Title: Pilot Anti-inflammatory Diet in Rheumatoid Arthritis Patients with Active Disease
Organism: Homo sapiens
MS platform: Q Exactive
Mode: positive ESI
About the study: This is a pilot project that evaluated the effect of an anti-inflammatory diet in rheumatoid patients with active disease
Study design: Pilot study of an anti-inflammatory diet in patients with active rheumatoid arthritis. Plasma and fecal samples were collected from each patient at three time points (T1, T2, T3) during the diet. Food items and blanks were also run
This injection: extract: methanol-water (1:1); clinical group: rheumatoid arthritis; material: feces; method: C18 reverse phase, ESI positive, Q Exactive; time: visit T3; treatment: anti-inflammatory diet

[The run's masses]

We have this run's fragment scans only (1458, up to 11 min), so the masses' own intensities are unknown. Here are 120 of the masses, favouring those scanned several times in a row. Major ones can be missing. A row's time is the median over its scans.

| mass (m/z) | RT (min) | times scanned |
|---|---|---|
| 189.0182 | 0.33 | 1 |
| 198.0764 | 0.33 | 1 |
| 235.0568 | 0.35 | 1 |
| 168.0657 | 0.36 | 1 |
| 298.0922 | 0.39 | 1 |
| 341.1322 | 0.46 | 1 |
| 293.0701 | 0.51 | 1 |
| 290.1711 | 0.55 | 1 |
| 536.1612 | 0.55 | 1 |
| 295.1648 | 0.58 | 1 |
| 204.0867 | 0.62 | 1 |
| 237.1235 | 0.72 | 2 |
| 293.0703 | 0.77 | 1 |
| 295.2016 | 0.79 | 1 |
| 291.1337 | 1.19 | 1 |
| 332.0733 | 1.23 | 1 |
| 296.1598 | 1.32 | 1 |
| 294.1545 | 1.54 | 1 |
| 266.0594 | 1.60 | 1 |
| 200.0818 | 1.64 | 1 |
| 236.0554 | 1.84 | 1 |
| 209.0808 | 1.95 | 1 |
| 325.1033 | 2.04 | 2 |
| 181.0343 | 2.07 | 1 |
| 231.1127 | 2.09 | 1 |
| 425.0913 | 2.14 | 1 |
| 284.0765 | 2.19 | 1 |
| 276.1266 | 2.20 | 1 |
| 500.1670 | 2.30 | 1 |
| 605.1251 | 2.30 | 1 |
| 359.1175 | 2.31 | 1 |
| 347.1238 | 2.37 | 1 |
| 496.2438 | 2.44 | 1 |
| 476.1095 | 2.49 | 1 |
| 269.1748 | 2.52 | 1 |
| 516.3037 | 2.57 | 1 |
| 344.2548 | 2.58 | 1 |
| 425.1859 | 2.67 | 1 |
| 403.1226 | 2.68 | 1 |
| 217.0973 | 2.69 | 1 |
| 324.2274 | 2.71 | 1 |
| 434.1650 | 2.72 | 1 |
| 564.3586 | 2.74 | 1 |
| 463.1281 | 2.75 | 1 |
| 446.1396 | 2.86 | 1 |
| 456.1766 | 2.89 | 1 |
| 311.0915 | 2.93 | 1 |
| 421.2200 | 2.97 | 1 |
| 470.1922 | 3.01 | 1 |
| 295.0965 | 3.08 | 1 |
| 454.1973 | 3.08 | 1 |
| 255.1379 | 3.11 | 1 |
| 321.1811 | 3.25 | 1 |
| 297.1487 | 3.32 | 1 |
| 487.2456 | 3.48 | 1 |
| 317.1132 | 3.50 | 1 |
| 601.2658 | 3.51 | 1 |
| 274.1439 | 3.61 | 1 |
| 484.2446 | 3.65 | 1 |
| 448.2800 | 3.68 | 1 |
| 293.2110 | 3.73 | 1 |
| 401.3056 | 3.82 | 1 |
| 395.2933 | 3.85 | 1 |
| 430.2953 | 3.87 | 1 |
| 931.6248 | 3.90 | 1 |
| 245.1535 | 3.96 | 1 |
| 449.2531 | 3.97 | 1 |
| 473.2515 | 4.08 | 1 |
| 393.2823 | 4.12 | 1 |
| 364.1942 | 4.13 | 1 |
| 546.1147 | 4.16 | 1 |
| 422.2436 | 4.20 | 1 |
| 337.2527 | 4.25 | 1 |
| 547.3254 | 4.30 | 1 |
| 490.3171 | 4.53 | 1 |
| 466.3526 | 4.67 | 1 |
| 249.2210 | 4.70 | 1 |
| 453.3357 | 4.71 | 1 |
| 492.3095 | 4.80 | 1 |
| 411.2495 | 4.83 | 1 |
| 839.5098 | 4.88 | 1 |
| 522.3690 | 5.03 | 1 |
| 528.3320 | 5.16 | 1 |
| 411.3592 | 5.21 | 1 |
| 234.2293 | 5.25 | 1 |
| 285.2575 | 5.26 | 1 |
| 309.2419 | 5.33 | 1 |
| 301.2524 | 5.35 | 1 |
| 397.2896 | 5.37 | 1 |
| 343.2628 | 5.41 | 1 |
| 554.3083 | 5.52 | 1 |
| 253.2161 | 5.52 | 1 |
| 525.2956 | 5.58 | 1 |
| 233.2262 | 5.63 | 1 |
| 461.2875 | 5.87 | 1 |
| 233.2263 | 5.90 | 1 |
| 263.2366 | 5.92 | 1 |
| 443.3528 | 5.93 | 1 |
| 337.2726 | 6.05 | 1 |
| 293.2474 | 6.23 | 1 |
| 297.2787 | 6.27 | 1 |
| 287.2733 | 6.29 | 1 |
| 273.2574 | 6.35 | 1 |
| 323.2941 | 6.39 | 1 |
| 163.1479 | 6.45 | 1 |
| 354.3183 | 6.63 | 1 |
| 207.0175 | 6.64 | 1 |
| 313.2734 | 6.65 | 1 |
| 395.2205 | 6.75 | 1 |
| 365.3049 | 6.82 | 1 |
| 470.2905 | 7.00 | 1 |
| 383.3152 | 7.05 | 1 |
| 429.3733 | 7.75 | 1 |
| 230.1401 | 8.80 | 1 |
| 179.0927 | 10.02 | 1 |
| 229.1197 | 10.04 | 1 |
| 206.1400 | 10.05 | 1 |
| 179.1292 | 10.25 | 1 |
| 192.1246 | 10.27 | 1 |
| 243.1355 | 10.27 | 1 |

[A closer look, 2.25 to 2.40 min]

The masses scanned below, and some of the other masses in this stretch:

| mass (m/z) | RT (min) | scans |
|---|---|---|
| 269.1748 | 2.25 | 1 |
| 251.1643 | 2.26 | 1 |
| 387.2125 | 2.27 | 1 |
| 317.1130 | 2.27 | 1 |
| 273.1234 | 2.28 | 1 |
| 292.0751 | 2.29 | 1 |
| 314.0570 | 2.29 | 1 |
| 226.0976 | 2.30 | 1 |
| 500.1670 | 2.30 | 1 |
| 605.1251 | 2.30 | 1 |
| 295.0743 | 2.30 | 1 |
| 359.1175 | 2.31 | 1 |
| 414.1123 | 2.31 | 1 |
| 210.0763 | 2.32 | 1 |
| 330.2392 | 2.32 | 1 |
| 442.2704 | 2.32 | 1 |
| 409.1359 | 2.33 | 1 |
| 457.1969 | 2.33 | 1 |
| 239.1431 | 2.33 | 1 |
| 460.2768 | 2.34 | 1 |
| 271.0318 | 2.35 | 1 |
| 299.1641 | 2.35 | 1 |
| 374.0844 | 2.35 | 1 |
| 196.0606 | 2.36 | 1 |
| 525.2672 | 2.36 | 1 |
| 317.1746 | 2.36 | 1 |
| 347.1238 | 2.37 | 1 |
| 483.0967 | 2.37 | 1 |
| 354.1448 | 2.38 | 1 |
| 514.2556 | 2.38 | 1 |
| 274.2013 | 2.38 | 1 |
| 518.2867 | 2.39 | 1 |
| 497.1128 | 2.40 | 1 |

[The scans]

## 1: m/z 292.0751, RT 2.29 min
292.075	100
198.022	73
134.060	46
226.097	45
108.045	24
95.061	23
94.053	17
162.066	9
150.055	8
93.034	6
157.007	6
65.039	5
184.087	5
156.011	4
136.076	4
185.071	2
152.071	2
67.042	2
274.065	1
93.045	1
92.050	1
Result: [M+H]+ of C13H13N3O3S, probably CC(=O)Nc1ccc(S(=O)(=O)Nc2ccccn2)cc1.
Possible structures for C13H13N3O3S [M+H]+ (probability):
CC(=O)Nc1ccc(S(=O)(=O)Nc2ccccn2)cc1 (0.82)
not listed (0.18)
Peak assignments:
m/z 292.075 C13H14N3O3S+ precursor
m/z 226.097 C13H12N3O+ (H2O2S lost)
m/z 198.022 C8H8NO3S+ from *S(=O)(=O)c1ccc(NC(C)=O)cc1
m/z 184.087 C11H10N3+
m/z 162.066 C8H8N3O+
m/z 157.007 C5H5N2O2S+ from *S(=O)(=O)Nc1ccccn1
m/z 156.011 C6H6NO2S+
m/z 150.055 C8H8NO2+
m/z 136.076 C8H10NO+ from *c1ccc(NC(C)=O)cc1
m/z 134.060 C8H8NO+ from *c1ccc(NC(C)=O)cc1
m/z 108.045 C6H6NO+
m/z 95.061 C5H7N2+ from *Nc1ccccn1
m/z 94.053 C5H6N2+•
m/z 93.034 C6H5O+
m/z 65.039 C5H5+

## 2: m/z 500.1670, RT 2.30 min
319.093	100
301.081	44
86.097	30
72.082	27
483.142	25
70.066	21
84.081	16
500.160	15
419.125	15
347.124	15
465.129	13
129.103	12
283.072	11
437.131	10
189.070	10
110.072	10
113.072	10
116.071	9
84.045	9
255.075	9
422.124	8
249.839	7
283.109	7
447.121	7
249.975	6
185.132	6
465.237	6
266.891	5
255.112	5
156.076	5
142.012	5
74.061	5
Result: Precursor loses NH3 to 483.142. Small ions: 129.103 C6H13N2O+, 116.071 C5H10NO2+, 113.072 C5H9N2O+, 110.072 C5H8N3+, 86.097 C5H12N+, 84.081 C5H10N+, 72.082 C4H10N+, 70.066 C4H8N+. Possible markers: 86.097 (leucine or isoleucine immonium), 84.081 (lysine or pipecolate immonium), 70.066 (proline immonium). Tentative formulas, best first: C24H26N3O9+ 0.47. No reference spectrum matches.

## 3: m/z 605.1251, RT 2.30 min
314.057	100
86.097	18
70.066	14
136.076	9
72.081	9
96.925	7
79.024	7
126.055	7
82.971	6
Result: Appears at about the same time as scan 1, and the two masses fit one molecule, C13H13N3O3S, as [M+H]+ there and [2M+Na]+ here. That would make the ion C26H26N6NaO6S2+.

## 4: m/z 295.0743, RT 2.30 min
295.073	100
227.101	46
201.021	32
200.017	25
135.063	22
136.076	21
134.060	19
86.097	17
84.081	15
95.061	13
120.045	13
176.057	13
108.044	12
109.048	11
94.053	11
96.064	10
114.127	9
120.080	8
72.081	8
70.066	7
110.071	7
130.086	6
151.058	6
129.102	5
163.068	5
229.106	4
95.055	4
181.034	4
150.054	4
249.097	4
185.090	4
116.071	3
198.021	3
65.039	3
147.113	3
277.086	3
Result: Small ions: 136.076 C8H10NO+, 120.080 C8H10N+, 116.071 C5H10NO2+, 108.044 C6H6NO+, 86.097 C5H12N+, 84.081 C5H10N+, 72.081 C4H10N+, 70.066 C4H8N+, 65.039 C5H5+. Possible markers: 136.076 (tyrosine immonium), 120.080 (phenylalanine immonium), 86.097 (leucine or isoleucine immonium). No formula scored well. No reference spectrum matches.

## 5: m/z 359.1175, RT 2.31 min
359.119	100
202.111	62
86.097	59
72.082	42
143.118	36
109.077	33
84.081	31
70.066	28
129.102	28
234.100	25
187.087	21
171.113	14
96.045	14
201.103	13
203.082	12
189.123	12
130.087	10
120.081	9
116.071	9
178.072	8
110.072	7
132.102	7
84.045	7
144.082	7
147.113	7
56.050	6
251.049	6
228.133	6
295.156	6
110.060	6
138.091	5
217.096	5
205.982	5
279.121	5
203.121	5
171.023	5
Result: Small ions: 147.113 C6H15N2O2+, 143.118 C7H15N2O+, 138.091 C8H12NO+, 132.102 C6H14NO2+, 130.087 C6H12NO2+, 129.102 C6H13N2O+, 120.081 C8H10N+, 116.071 C5H10NO2+, 110.072 C5H8N3+, 110.060 C6H8NO+, 109.077 C6H9N2+, 96.045 C5H6NO+, 86.097 C5H12N+, 84.081 C5H10N+, 84.045 C4H6NO+. Possible markers: 86.097 (leucine or isoleucine immonium), 84.081 (lysine or pipecolate immonium). No formula scored well. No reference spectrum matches.

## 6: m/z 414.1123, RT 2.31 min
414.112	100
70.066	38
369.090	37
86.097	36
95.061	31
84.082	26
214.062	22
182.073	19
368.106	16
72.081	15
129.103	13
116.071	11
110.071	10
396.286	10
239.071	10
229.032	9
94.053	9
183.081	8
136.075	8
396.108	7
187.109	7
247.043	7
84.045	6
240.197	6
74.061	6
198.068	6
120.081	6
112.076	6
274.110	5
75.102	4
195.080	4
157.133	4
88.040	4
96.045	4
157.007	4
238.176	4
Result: Precursor loses CH2O2 to 368.106. Tentative formulas, best first: C20H20N3O5S+ 0.75. Top candidate: [M+H]+ of C20H19N3O5S. Assuming C20H20N3O5S+: peaks explained: 369.090 C19H17N2O4S+, 368.106 C19H18N3O3S+, 247.043 C13H11O3S+, 229.032 C13H9O2S+, 214.062 C11H8N3O2+, 183.081 C13H11O+, 157.007 C5H5N2O2S+, 136.075 C8H10NO+, 129.103 C6H13N2O+, 120.081 C8H10N+, 116.071 C5H10NO2+, 112.076 C6H10NO+, 110.071 C5H8N3+, 96.045 C5H6NO+, 95.061 C5H7N2+, 88.040 C3H6NO2+, 86.097 C5H12N+, 84.082 C5H10N+, 84.045 C4H6NO+, 74.061 C3H8NO+, 72.081 C4H10N+, 70.066 C4H8N+. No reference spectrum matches.

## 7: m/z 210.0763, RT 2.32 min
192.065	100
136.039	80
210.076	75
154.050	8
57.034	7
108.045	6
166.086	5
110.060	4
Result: The ion is C10H12NO4+.
Peak assignments:
m/z 210.076 C10H12NO4+ precursor
m/z 192.065 C10H10NO3+ (H2O lost)
m/z 166.086 C9H12NO2+ (CO2 lost)
m/z 154.050 C7H8NO3+ (C3H4O lost)
m/z 136.039 C7H6NO2+ (C3H6O2 lost)
m/z 110.060 C6H8NO+
m/z 108.045 C6H6NO+
m/z 57.034 C3H5O+

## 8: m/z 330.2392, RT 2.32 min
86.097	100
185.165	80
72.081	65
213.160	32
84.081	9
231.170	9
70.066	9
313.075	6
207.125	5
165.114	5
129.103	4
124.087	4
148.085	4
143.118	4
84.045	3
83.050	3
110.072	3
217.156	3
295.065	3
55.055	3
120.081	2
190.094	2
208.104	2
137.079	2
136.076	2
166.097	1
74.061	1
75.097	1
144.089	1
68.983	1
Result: Ion C16H32N3O4+, likely [M+H]+ of C16H31N3O4; structure open.
Possible structures for C16H31N3O4 [M+H]+ (probability):
Leu-Val-Val, CC(C)CC(N)C(=O)NC(C(=O)NC(C(=O)O)C(C)C)C(C)C (0.11)
Ile-Val-Val, CCC(C)C(N)C(=O)NC(C(=O)NC(C(=O)O)C(C)C)C(C)C (0.05)
Val-Ile-Val, CCC(C)C(NC(=O)C(N)C(C)C)C(=O)NC(C(=O)O)C(C)C (0.05)
Val-Leu-Val, CC(C)CC(NC(=O)C(N)C(C)C)C(=O)NC(C(=O)O)C(C)C (0.03)
not listed (0.76)
Peak assignments:
m/z 231.170 C11H23N2O3+ (C5H9NO lost)
m/z 213.160 C11H21N2O2+
m/z 185.165 C10H21N2O+
m/z 129.103 C6H13N2O+
m/z 124.087 C6H10N3+
m/z 86.097 C5H12N+
m/z 84.081 C5H10N+
m/z 72.081 C4H10N+
m/z 70.066 C4H8N+

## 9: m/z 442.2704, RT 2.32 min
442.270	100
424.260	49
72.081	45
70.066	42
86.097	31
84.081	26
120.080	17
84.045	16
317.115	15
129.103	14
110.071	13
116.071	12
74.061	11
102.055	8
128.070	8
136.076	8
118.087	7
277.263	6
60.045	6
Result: Best ion formula, uncertain: C25H36N3O4+. This scan alone may not settle the call.
Peak assignments:
m/z 442.270 C25H36N3O4+ precursor
m/z 424.260 C25H34N3O3+ (H2O lost)
m/z 136.076 C8H10NO+
m/z 129.103 C6H13N2O+
m/z 128.070 C6H10NO2+
m/z 120.080 C8H10N+
m/z 118.087 C5H12NO2+
m/z 116.071 C5H10NO2+
m/z 110.071 C5H8N3+
m/z 102.055 C4H8NO2+
m/z 86.097 C5H12N+
m/z 84.081 C5H10N+
m/z 84.045 C4H6NO+
m/z 74.061 C3H8NO+
m/z 72.081 C4H10N+
m/z 70.066 C4H8N+
m/z 60.045 C2H6NO+

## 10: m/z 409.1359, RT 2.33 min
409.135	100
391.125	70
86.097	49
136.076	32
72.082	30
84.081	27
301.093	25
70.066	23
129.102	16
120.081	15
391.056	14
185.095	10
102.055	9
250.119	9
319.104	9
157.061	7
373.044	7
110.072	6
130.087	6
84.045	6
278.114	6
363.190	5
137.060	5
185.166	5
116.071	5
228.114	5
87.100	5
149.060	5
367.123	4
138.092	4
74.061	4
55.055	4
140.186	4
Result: Precursor loses H2O to 391.125. Small ions: 157.061 C6H9N2O3+, 138.092 C8H12NO+, 136.076 C8H10NO+, 130.087 C6H12NO2+, 129.102 C6H13N2O+, 120.081 C8H10N+, 116.071 C5H10NO2+, 110.072 C5H8N3+, 102.055 C4H8NO2+, 86.097 C5H12N+, 84.081 C5H10N+, 84.045 C4H6NO+, 72.082 C4H10N+. Possible markers: 136.076 (tyrosine immonium), 120.081 (phenylalanine immonium), 86.097 (leucine or isoleucine immonium). Tentative formulas, best first: C17H21N4O8+ 0.35. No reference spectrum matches.

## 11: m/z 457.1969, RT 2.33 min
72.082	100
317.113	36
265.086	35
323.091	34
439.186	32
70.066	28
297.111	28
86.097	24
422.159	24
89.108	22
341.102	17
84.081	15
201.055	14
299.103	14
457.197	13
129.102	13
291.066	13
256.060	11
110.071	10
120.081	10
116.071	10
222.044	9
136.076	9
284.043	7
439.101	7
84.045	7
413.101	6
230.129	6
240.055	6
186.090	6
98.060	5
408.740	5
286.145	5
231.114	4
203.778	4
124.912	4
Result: Precursor loses H2O to 439.186, H2O + NH3 to 422.159. Small ions: 136.076 C8H10NO+, 129.102 C6H13N2O+, 120.081 C8H10N+, 116.071 C5H10NO2+, 110.071 C5H8N3+, 98.060 C5H8NO+, 89.108 C4H13N2+, 86.097 C5H12N+, 84.081 C5H10N+, 84.045 C4H6NO+, 72.082 C4H10N+. Possible markers: 86.097 (leucine or isoleucine immonium). No formula scored well. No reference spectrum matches.

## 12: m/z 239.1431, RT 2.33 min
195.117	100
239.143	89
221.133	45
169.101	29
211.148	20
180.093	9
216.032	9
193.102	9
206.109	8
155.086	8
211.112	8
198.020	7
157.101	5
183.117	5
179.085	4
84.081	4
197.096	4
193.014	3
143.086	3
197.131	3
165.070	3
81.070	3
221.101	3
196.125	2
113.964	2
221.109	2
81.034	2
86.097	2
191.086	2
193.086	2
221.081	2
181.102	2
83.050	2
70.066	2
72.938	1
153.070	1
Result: The ion is C17H19O+.
Peak assignments:
m/z 239.143 C17H19O+ precursor
m/z 221.133 C17H17+ (H2O lost)
m/z 211.148 C16H19+ (CO lost)
m/z 211.112 C15H15O+ (C2H4 lost)
m/z 197.096 C14H13O+ (C3H6 lost)
m/z 195.117 C15H15+ (C2H4O lost)
m/z 193.102 C15H13+ (C2H6O lost)
m/z 183.117 C14H15+ (C3H4O lost)
m/z 179.085 C14H11+ (C3H8O lost)
m/z 169.101 C13H13+ (C4H6O lost)
m/z 157.101 C12H13+ (C5H6O lost)
m/z 155.086 C12H11+ (C5H8O lost)

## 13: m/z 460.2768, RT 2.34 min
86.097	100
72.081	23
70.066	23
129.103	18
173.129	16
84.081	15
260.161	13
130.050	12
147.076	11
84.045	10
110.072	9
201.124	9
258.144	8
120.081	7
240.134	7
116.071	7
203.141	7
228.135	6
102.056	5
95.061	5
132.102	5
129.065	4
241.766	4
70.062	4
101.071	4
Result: Ion C20H38N5O7+, likely [M+H]+ of C20H37N5O7; structure open. This scan alone may not settle the call.
Peak assignments:
m/z 260.161 C11H22N3O4+
m/z 240.134 C11H18N3O3+
m/z 228.135 C10H18N3O3+
m/z 201.124 C9H17N2O3+
m/z 173.129 C8H17N2O2+
m/z 147.076 C5H11N2O3+
m/z 132.102 C6H14NO2+
m/z 130.050 C5H8NO3+
m/z 129.103 C6H13N2O+
m/z 120.081 C8H10N+
m/z 116.071 C5H10NO2+
m/z 110.072 C5H8N3+
m/z 102.056 C4H8NO2+
m/z 95.061 C5H7N2+
m/z 86.097 C5H12N+
m/z 84.081 C5H10N+
m/z 84.045 C4H6NO+
m/z 72.081 C4H10N+
m/z 70.066 C4H8N+

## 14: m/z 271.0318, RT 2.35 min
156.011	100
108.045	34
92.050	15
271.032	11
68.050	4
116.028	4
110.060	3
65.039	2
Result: [M+H]+, C9H10N4O2S2, c1(S(=O)(=O)Nc2nnc(C)s2)ccc(N)cc1, sulfamethizole [level 2].
Peak assignments:
m/z 271.032 C9H11N4O2S2+ precursor
m/z 156.011 C6H6NO2S+ from *S(=O)(=O)c1ccc(N)cc1
m/z 116.028 C3H6N3S+
m/z 110.060 C6H8NO+
m/z 108.045 C6H6NO+
m/z 92.050 C6H6N+ from *c1ccc(N)cc1

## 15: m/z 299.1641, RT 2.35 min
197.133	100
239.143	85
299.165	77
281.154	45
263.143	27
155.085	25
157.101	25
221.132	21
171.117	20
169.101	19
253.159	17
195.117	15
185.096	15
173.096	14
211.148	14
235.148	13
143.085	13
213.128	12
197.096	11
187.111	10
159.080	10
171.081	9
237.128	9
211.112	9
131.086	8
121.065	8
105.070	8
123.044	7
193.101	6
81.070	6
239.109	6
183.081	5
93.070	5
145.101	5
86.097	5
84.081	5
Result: The ion is C19H23O3+.
Peak assignments:
m/z 299.165 C19H23O3+ precursor
m/z 281.154 C19H21O2+ (H2O lost)
m/z 263.143 C19H19O+ (2 H2O lost)
m/z 253.159 C18H21O+ (CH2O2 lost)
m/z 239.143 C17H19O+ (C2H4O2 lost)
m/z 237.128 C17H17O+ (C2H6O2 lost)
m/z 235.148 C18H19+ (CH2O2 + H2O lost)
m/z 221.132 C17H17+ (C2H6O3 lost)
m/z 213.128 C15H17O+ (C4H6O2 lost)
m/z 211.148 C16H19+ (C3H4O3 lost)
m/z 211.112 C15H15O+ (C4H8O2 lost)
m/z 197.133 C15H17+
m/z 197.096 C14H13O+
m/z 195.117 C15H15+
m/z 193.101 C15H13+
m/z 187.111 C13H15O+
m/z 185.096 C13H13O+
m/z 183.081 C13H11O+
m/z 173.096 C12H13O+
m/z 171.117 C13H15+
m/z 171.081 C12H11O+
m/z 169.101 C13H13+
m/z 159.080 C11H11O+
m/z 157.101 C12H13+
m/z 155.085 C12H11+
m/z 145.101 C11H13+
m/z 143.085 C11H11+
m/z 131.086 C10H11+
m/z 123.044 C7H7O2+
m/z 121.065 C8H9O+
m/z 105.070 C8H9+
m/z 93.070 C7H9+
m/z 81.070 C6H9+

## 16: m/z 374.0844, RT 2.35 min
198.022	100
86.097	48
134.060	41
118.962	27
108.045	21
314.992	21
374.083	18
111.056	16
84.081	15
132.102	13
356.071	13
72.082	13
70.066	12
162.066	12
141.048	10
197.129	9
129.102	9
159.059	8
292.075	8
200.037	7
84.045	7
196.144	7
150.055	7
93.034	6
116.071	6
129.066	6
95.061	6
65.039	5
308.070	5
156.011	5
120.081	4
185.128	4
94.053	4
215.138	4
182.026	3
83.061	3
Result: Small ions: 132.102 C6H14NO2+, 129.102 C6H13N2O+, 129.066 C5H9N2O2+, 116.071 C5H10NO2+, 111.056 C5H7N2O+, 108.045 C6H6NO+, 95.061 C5H7N2+, 93.034 C6H5O+, 86.097 C5H12N+, 84.081 C5H10N+, 84.045 C4H6NO+, 70.066 C4H8N+. Possible markers: 86.097 (leucine or isoleucine immonium), 84.081 (lysine or pipecolate immonium). Tentative formulas, best first: C14H20N3O5S2+ 0.15. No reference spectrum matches.

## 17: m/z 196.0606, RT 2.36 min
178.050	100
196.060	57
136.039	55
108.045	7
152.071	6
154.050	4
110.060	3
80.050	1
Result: Ion C9H10NO4+, likely [M+H]+ of C9H9NO4; structure open.
Peak assignments:
m/z 196.060 C9H10NO4+ precursor
m/z 178.050 C9H8NO3+ (H2O lost)
m/z 154.050 C7H8NO3+ (C2H2O lost)
m/z 152.071 C8H10NO2+ (CO2 lost)
m/z 136.039 C7H6NO2+ (C2H4O2 lost)
m/z 108.045 C6H6NO+ (C3H4O3 lost)

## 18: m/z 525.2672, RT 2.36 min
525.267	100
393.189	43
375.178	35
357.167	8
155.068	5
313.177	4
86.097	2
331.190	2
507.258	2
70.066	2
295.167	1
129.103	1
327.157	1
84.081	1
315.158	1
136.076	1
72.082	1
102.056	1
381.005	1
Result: Best ion formula, uncertain: C25H42NaO10+.
Peak assignments:
m/z 525.267 C25H42NaO10+ precursor
m/z 393.189 C19H30NaO7+
m/z 375.178 C19H28NaO6+
m/z 331.190 C18H28NaO4+
m/z 313.177 C18H26NaO3+
m/z 155.068 C6H12NaO3+

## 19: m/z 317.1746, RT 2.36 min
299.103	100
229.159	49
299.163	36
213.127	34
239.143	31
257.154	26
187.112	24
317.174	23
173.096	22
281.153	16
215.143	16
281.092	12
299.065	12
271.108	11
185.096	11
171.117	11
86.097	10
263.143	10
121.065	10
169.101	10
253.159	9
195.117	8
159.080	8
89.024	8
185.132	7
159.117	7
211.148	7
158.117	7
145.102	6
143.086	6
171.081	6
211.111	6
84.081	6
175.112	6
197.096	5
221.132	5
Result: Precursor loses 2 H2O to 281.153, 3 H2O to 263.143, C2H4O2 to 257.154, C6H10O4 to 171.117. Small ions: 171.117 C13H15+, 169.101 C13H13+, 159.117 C12H15+, 145.102 C11H13+, 143.086 C11H11+, 121.065 C8H9O+, 89.024 C3H5O3+, 86.097 C5H12N+, 84.081 C5H10N+. No formula scored well. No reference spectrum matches.

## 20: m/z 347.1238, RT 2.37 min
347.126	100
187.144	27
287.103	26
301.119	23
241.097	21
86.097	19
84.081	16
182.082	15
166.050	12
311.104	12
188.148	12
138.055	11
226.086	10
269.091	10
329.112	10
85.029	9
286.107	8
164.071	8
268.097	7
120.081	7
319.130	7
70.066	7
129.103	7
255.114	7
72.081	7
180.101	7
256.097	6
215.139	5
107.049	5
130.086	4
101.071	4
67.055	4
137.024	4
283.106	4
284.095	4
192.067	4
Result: Best ion formula, uncertain: C17H19N2O6+.
Peak assignments:
m/z 347.126 C17H19N2O6+ precursor
m/z 319.130 C16H19N2O5+ (CO lost)
m/z 311.104 C17H15N2O4+ (2 H2O lost)
m/z 301.119 C16H17N2O4+ (CH2O2 lost)
m/z 287.103 C15H15N2O4+ (C2H4O2 lost)
m/z 286.107 C16H16NO4+ (CH3NO2 lost)
m/z 283.106 C13H17NO6+•
m/z 268.097 C16H14NO3+ (CH5NO3 lost)
m/z 256.097 C15H14NO3+ (C2H5NO3 lost)
m/z 255.114 C15H15N2O2+ (C2H4O4 lost)
m/z 241.097 C14H13N2O2+
m/z 226.086 C14H12NO2+
m/z 182.082 C9H12NO3+
m/z 180.101 C10H14NO2+
m/z 166.050 C8H8NO3+
m/z 164.071 C9H10NO2+
m/z 138.055 C7H8NO2+
m/z 137.024 C7H5O3+
m/z 130.086 C6H12NO2+
m/z 129.103 C6H13N2O+
m/z 120.081 C8H10N+
m/z 107.049 C7H7O+
m/z 101.071 C4H9N2O+
m/z 86.097 C5H12N+
m/z 85.029 C4H5O2+
m/z 84.081 C5H10N+
m/z 72.081 C4H10N+
m/z 70.066 C4H8N+
m/z 67.055 C5H7+

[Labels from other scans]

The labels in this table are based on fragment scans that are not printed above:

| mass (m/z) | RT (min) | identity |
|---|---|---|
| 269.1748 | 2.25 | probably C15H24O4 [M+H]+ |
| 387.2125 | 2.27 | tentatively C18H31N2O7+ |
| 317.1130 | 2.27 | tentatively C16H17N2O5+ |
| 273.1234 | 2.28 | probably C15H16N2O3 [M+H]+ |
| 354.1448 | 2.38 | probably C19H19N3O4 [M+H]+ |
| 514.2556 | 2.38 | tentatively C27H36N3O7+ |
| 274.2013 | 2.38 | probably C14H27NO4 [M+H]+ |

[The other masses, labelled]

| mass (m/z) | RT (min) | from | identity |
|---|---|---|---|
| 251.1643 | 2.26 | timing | probably [M+H-H2O]+ of the molecule that gives 269.1748 (C15H24O4) |
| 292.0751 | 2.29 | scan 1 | likely CC(=O)Nc1ccc(S(=O)(=O)Nc2ccccn2)cc1, C13H13N3O3S [M+H]+ |
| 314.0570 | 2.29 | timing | probably [M+Na]+ of the molecule that gives 292.0751 (likely CC(=O)Nc1ccc(S(=O)(=O)Nc2ccccn2)cc1) |
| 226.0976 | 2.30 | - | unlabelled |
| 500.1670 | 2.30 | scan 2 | unlabelled |
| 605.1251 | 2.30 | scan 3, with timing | probably [2M+Na]+ of the molecule that gives 292.0751 (likely CC(=O)Nc1ccc(S(=O)(=O)Nc2ccccn2)cc1) |
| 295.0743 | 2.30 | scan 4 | unlabelled |
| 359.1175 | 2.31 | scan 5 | unlabelled |
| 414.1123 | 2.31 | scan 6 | unlabelled |
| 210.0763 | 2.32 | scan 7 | C10H12NO4+ |
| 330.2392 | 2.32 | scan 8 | probably C16H31N3O4 [M+H]+ |
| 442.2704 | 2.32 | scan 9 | tentatively C25H36N3O4+ |
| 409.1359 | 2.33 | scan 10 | unlabelled |
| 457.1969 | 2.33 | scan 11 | unlabelled |
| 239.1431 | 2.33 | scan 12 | C17H19O+ |
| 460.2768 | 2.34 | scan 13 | probably C20H37N5O7 [M+H]+ |
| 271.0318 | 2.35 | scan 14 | putatively sulfamethizole, C9H10N4O2S2 [M+H]+, often an added standard |
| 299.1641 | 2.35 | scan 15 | C19H23O3+ |
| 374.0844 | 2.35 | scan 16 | unlabelled |
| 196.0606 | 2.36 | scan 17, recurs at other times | probably C9H9NO4 [M+H]+ (perhaps background, or a peak's tail) |
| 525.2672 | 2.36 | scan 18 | tentatively C25H42NaO10+ |
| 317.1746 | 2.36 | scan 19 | unlabelled |
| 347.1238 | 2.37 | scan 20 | tentatively C17H19N2O6+ |
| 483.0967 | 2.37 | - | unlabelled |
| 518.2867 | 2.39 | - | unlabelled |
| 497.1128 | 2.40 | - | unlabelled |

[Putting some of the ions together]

- At 2.25 min, 2 masses probably come from one molecule, C15H24O4: 269.1748 [M+H]+ and 251.1643 [M+H-H2O]+.
- At 2.29 min, 3 masses probably come from one molecule, likely CC(=O)Nc1ccc(S(=O)(=O)Nc2ccccn2)cc1 (C13H13N3O3S): 292.0751 [M+H]+, 314.0570 [M+Na]+ and 605.1251 [2M+Na]+.